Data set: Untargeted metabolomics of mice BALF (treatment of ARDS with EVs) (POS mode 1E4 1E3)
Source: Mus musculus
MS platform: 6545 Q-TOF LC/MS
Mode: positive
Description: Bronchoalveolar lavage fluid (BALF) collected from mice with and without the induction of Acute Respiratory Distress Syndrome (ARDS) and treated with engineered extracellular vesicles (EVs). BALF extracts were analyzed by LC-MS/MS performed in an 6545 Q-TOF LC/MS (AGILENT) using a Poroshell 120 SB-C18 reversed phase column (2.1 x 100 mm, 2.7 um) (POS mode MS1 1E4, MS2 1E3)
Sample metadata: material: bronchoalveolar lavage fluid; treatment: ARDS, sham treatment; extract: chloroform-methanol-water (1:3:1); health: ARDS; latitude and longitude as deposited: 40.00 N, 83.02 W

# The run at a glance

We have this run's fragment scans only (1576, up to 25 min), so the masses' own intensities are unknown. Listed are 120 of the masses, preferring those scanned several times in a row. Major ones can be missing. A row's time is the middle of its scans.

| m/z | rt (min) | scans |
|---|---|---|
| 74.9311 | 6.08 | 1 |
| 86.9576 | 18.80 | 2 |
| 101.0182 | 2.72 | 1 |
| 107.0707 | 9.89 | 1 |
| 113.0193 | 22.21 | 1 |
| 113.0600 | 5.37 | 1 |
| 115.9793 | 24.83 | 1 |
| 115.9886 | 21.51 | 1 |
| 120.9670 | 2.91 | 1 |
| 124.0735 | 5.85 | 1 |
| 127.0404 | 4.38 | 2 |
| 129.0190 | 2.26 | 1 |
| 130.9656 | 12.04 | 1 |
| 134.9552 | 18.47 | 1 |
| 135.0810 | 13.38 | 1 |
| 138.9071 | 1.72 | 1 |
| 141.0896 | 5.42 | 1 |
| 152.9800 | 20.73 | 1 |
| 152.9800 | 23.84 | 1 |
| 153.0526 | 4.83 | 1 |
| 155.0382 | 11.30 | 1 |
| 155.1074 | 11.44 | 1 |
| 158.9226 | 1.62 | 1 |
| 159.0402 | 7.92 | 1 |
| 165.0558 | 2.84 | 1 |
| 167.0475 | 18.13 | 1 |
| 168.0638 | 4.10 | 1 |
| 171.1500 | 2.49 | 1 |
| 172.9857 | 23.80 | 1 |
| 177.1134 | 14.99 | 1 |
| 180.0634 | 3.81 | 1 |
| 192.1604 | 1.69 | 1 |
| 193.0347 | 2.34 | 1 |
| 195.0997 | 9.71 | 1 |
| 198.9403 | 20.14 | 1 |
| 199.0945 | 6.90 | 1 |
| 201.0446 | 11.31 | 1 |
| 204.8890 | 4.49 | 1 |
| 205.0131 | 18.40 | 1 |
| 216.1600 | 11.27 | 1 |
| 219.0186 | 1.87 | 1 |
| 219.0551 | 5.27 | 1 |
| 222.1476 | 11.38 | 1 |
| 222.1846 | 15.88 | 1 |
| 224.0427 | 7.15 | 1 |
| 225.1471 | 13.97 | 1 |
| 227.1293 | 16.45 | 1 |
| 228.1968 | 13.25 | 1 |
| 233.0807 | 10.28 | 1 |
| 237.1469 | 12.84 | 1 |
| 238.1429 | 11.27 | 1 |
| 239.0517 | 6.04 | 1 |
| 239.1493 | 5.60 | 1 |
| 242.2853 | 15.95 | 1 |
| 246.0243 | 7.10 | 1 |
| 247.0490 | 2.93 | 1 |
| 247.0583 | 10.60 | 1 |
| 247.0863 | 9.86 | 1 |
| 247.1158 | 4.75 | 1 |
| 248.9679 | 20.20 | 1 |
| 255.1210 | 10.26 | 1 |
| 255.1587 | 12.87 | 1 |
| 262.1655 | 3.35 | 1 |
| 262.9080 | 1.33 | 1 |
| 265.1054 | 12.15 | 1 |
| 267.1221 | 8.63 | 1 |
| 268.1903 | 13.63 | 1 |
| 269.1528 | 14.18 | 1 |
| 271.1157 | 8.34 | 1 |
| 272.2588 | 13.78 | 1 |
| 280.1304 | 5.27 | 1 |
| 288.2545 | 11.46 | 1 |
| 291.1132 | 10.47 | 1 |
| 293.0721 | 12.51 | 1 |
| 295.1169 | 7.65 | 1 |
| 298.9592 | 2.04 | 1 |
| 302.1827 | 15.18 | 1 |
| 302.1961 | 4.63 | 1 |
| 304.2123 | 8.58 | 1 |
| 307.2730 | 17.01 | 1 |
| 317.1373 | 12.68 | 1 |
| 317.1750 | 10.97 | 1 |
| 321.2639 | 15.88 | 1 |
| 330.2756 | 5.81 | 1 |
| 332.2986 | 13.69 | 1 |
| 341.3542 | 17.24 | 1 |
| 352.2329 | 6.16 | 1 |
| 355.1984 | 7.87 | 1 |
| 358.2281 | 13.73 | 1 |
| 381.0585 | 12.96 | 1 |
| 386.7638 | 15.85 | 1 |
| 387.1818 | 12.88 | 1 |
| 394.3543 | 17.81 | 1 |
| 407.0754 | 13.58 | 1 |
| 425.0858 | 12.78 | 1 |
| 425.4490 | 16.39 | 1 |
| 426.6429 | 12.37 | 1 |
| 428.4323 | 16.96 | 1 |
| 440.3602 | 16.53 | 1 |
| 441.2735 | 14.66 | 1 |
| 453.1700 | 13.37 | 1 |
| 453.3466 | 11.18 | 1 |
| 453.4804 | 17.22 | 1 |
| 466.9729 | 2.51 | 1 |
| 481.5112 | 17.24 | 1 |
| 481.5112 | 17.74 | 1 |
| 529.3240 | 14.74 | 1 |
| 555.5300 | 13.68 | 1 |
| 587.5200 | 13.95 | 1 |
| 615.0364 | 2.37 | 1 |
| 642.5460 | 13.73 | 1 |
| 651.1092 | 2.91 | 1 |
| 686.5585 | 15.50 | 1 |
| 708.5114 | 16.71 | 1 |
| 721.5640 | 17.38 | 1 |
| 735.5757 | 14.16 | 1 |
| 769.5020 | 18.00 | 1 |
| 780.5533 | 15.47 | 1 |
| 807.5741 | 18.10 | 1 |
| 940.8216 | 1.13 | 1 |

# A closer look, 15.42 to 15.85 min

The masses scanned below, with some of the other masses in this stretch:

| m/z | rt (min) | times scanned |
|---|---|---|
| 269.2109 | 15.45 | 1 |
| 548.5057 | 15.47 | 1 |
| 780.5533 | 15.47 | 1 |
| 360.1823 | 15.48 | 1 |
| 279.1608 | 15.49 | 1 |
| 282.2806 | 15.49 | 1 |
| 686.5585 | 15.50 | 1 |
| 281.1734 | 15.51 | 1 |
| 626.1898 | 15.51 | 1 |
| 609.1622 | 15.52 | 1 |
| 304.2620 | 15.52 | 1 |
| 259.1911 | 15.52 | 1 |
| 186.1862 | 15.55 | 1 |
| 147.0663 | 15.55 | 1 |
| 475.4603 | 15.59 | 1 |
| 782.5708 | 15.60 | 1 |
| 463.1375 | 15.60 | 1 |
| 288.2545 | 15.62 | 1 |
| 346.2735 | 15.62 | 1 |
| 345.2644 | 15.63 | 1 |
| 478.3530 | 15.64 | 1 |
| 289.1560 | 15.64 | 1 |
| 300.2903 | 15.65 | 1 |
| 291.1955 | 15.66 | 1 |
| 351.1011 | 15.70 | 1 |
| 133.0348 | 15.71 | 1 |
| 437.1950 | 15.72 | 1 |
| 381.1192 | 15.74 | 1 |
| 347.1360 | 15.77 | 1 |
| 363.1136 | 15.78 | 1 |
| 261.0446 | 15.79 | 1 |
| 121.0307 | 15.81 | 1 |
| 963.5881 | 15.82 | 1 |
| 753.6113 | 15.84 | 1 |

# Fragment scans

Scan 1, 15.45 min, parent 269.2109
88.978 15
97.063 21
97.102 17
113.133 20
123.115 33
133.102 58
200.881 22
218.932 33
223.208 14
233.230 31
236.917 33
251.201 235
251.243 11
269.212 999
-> Tentative composition C16H29O3+. A better scan would help confirm this.
Fragment ions: 97.102 = C7H13+; 113.133 = C8H17+; 133.102 = C10H13+; 251.201 = C16H27O2+ loss of H2O; 269.212 = C16H29O3+ (precursor)

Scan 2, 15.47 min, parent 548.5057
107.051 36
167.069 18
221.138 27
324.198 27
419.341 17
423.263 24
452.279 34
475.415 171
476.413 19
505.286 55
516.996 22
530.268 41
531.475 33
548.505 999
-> Ion formula C35H66NO3+; adduct and structure open. A better scan would help confirm this.

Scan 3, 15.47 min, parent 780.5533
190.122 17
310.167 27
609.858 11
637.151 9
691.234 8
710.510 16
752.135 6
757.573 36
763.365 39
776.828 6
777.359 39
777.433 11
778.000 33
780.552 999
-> Ion formula C42H80NNaO8P+; adduct and structure open. A better scan would help confirm this.

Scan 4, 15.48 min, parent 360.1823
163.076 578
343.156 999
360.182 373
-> [M+NH4]+ of C20H22O5; a weak lead is Di(propylene glycol) dibenzoate, CC(COCC(C)OC(=O)c1ccccc1)OC(=O)c1ccccc1 or something close to it.
Fragment ions: 163.076 = C10H11O2+; 343.156 = C20H23O5+ loss of NH3; 360.182 = C20H26NO5+ (precursor)
Candidates for C20H22O5 [M+NH4]+, with the chance of each: Di(propylene glycol) dibenzoate, CC(COCC(C)OC(=O)c1ccccc1)OC(=O)c1ccccc1 (39%); 3-(3-benzoyloxypropoxy)propyl benzoate, O=C(OCCCOCCCOC(=O)c1ccccc1)c1ccccc1 (8%); 2-(2-benzoyloxypropoxy)propyl benzoate, CC(COC(=O)c1ccccc1)OCC(C)OC(=O)c1ccccc1 (4%); 2-(1-benzoyloxypropan-2-yloxy)propyl benzoate, CC(COC(=O)c1ccccc1)OC(C)COC(=O)c1ccccc1 (3%); other (46%)

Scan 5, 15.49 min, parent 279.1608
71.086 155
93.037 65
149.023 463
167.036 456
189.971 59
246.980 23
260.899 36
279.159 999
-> C16H23O4+; most likely C16H22O4 as [M+H]+. No structure assigned. A better scan would help confirm this.
Fragment ions: 71.086 = C5H11+; 149.023 = C8H5O3+; 279.159 = C16H23O4+ (precursor)

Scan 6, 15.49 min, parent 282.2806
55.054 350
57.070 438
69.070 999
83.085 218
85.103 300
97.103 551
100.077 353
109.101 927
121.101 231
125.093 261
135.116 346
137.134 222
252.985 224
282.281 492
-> Ion formula C18H36NO+; adduct and structure open.
Fragment ions: 55.054 = C4H7+; 57.070 = C4H9+; 69.070 = C5H9+; 83.085 = C6H11+; 109.101 = C8H13+; 121.101 = C9H13+; 282.281 = C18H36NO+ (precursor)

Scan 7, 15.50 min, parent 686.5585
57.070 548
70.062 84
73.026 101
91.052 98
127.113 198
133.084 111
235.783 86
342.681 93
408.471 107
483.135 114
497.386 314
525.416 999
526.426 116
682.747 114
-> Tentative composition C39H76NO8+.
Fragment ions: 57.070 = C4H9+; 127.113 = C8H15O+; 497.386 = C29H53O6+; 525.416 = C31H57O6+

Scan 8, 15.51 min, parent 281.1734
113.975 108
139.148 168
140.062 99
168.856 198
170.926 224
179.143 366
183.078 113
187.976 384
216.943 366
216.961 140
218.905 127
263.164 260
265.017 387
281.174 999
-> Tentative composition C14H26NaO4+. A better scan would help confirm this.

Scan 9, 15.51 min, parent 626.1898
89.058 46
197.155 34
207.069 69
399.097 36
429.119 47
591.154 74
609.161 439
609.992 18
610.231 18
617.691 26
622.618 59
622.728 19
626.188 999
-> C31H32NO13+; most likely C31H28O13 as [M+NH4]+. No structure assigned. A better scan would help confirm this.
Fragment ions: 429.119 = C22H21O9+; 609.161 = C31H29O13+ loss of NH3; 626.188 = C31H32NO13+ (precursor)
Candidates for C31H28O13 [M+NH4]+, with the chance of each: COC(=O)c1ccc(C(=O)OCCOC(=O)c2ccc(C(=O)OCCOC(=O)c3ccc(C(=O)OCCO)cc3)cc2)cc1 (in silico) (12%); other (88%)

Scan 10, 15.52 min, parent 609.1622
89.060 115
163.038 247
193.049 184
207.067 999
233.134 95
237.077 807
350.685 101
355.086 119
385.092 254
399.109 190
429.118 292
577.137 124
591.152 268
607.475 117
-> Comes out with scan 9, and together they fit one molecule, C31H28O13, as [M+NH4]+ there and [M+H]+ here. The ion is then C31H29O13+.
Fragment ions: 89.060 = C4H9O2+; 163.038 = C9H7O3+; 193.049 = C10H9O4+; 237.077 = C12H13O5+; 355.086 = C12H19O12+; 385.092 = C20H17O8+; 399.109 = C21H19O8+; 429.118 = C22H21O9+; 577.137 = C30H25O12+ loss of CH4O; 591.152 = C31H27O12+ loss of H2O

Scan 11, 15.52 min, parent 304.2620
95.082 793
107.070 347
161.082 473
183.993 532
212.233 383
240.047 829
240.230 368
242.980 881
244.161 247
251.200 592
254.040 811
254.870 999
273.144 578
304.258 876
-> No confident formula. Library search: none.

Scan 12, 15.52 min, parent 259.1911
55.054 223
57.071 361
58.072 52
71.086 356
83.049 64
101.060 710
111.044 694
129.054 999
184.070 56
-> [M+H]+ of C14H26O4; probably Mono(2-ethylhexyl) adipate, CCCCC(CC)COC(=O)CCCCC(=O)O or a near isomer. Class: Fatty Acyls.
Fragment ions: 55.054 = C4H7+; 57.071 = C4H9+; 71.086 = C5H11+; 83.049 = C5H7O+; 101.060 = C5H9O2+; 111.044 = C6H7O2+; 129.054 = C6H9O3+
Candidates for C14H26O4 [M+H]+, with the chance of each: Mono(2-ethylhexyl) adipate, CCCCC(CC)COC(=O)CCCCC(=O)O (39%); Diisobutyl adipate, CC(C)COC(=O)CCCCC(=O)OCC(C)C (4%); other (57%)

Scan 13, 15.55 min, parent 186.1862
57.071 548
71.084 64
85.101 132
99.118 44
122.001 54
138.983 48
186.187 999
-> Ion formula C11H24NO+; adduct and structure open.
Fragment ions: 57.071 = C4H9+; 85.101 = C6H13+; 186.187 = C11H24NO+ (precursor)

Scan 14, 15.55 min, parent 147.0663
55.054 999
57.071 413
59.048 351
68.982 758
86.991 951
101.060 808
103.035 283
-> [M+H]+ of C6H10O4; best candidate, uncertain: adipic acid, O=C(O)CCCCC(=O)O.
Fragment ions: 55.054 = C4H7+ loss of C2H4O4; 57.071 = C4H9+ loss of C2H2O4; 59.048 = C3H7O+ loss of C3H4O3; 101.060 = C5H9O2+ loss of CH2O2
Candidates for C6H10O4 [M+H]+, with the chance of each: adipic acid, O=C(O)CCCCC(=O)O (52%); 3-Methylglutaric acid, CC(CC(=O)O)CC(=O)O (4%); 2-Methylglutaric acid, CC(CCC(=O)O)C(=O)O (3%); other (41%)

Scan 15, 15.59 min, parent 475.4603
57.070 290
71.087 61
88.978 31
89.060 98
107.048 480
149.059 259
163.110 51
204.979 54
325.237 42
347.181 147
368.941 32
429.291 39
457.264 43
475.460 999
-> No confident formula. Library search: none.

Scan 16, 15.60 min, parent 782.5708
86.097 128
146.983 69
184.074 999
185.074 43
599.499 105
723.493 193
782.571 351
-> Ion formula C42H82NNaO8P+; adduct and structure open. Class: Glycerophospholipids.
Fragment ions: 86.097 = C5H12N+; 146.983 = C2H5NaO4P+; 599.499 = C37H68NaO4+; 723.493 = C39H73NaO8P+ loss of C3H9N; 782.571 = C42H82NNaO8P+ (precursor)

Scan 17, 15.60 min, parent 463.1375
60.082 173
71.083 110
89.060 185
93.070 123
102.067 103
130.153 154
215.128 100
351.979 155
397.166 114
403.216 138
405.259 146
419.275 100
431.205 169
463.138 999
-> No confident formula. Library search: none.

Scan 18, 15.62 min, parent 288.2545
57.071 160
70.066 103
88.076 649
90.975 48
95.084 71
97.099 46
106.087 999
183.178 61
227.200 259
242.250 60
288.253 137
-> Tentative composition C16H34NO3+. The call may need more than this one scan.
Fragment ions: 57.071 = C4H9+; 70.066 = C4H8N+; 88.076 = C4H10NO+; 106.087 = C4H12NO2+; 288.253 = C16H34NO3+ (precursor)
Candidates for C16H33NO3 [M+H]+, with the chance of each: N,N-bis(2-hydroxypropyl)decanamide, CCCCCCCCCC(=O)N(CC(C)O)CC(C)O (29%); other (71%)

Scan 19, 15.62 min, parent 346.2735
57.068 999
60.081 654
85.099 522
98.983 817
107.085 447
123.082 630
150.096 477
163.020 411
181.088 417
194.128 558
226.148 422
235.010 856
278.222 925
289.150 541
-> No confident formula. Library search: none.

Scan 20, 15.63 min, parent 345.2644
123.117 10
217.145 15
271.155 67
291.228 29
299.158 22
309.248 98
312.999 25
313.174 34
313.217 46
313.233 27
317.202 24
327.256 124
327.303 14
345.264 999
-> Tentative composition C19H37O5+. A better scan would help confirm this.

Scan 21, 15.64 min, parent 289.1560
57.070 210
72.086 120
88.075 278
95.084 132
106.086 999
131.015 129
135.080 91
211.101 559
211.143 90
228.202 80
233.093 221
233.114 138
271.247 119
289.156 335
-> Tentative composition C12H27NaO4P+. A better scan would help confirm this. Much of the strong signal is not assigned to this ion.

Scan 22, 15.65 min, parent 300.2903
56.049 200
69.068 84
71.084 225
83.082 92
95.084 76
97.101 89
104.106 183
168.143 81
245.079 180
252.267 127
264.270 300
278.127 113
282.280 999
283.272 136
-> C18H38NO2+; most likely C18H37NO2 as [M+H]+. No structure assigned.
Fragment ions: 56.049 = C3H6N+; 97.101 = C7H13+; 104.106 = C5H14NO+; 264.270 = C18H34N+ loss of 2 H2O; 282.280 = C18H36NO+ loss of H2O

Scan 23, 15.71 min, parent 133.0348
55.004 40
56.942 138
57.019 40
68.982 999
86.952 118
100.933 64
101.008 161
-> Likely magnesium adduct ion: MgC3H9O4+.

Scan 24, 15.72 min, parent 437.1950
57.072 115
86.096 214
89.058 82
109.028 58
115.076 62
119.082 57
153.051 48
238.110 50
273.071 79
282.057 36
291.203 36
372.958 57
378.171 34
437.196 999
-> No confident formula. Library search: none.

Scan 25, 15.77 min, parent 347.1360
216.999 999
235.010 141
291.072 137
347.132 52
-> Losses from the precursor: C4H8 to 291.072. Tentative formulas, best first: C15H23O9+, score 0.48. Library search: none.

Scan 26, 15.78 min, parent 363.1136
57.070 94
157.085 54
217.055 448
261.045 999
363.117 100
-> Losses from the precursor: C6H10O4 to 217.055. Tentative formulas, best first: C16H19N4O4S+, score 0.50. Top candidate: [M+H]+ of C16H18N4O4S. If C16H19N4O4S+: fragment formulas: 261.045 C11H9N4O2S+, 217.055 C10H9N4S+, 57.070 C4H9+. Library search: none.

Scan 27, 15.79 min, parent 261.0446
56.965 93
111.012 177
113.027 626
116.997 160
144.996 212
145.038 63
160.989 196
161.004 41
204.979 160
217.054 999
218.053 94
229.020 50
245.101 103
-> Likely calcium adduct ion: CaC12H13O4+.

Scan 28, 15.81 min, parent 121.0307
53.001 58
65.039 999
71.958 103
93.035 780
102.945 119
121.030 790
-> Losses from the precursor: CO to 93.035. No confident formula. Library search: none.

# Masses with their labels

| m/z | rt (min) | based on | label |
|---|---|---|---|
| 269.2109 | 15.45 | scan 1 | tentatively C16H29O3+ |
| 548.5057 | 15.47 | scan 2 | probably C35H66NO3+ |
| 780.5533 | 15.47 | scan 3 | probably C42H80NNaO8P+ |
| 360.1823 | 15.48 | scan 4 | tentatively Di(propylene glycol) dibenzoate or an isomer, C20H22O5 [M+NH4]+, usually a lab contaminant |
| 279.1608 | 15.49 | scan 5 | probably C16H22O4 [M+H]+ |
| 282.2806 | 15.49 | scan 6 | C18H36NO+ |
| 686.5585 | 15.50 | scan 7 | tentatively C39H76NO8+ |
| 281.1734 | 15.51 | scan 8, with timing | probably [M+Na]+ of the molecule that gives 259.1911 (likely Mono(2-ethylhexyl) adipate or an isomer), usually a lab contaminant |
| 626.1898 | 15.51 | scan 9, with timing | probably [M+NH4]+ of the molecule that gives 609.1622 (C31H28O13) |
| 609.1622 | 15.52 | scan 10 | probably C31H28O13 [M+H]+ |
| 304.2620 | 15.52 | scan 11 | unknown |
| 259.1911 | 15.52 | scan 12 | likely Mono(2-ethylhexyl) adipate or an isomer, C14H26O4 [M+H]+, usually a lab contaminant |
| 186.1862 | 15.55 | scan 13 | C11H24NO+ |
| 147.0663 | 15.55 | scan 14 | tentatively adipic acid, C6H10O4 [M+H]+ |
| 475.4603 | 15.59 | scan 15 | unknown |
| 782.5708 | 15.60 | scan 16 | C42H82NNaO8P+ |
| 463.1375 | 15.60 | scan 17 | unknown |
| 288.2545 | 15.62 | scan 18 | tentatively C16H34NO3+ |
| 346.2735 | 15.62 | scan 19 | unknown |
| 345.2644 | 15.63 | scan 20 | tentatively C19H37O5+ |
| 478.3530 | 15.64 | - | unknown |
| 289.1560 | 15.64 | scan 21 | tentatively C12H27NaO4P+ (the spectrum may be mixed) |
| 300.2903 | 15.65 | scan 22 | probably C18H37NO2 [M+H]+ |
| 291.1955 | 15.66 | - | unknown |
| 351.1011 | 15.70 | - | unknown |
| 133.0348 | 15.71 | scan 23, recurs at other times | probably a magnesium adduct ion (perhaps background, or a peak's tail) |
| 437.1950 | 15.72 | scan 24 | unknown |
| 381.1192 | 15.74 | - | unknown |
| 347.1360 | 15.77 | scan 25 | unknown |
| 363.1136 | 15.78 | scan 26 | unknown |
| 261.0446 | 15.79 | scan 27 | probably a calcium adduct ion |
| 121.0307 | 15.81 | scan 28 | unknown |
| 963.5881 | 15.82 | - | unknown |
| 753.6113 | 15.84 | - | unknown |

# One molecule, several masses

- At 15.52 min, 2 masses probably come from one molecule, C31H28O13: 609.1622 [M+H]+ and 626.1898 [M+NH4]+.
- At 15.52 min, 2 masses probably come from one molecule, likely Mono(2-ethylhexyl) adipate or an isomer (C14H26O4), usually a lab contaminant: 259.1911 [M+H]+ and 281.1734 [M+Na]+.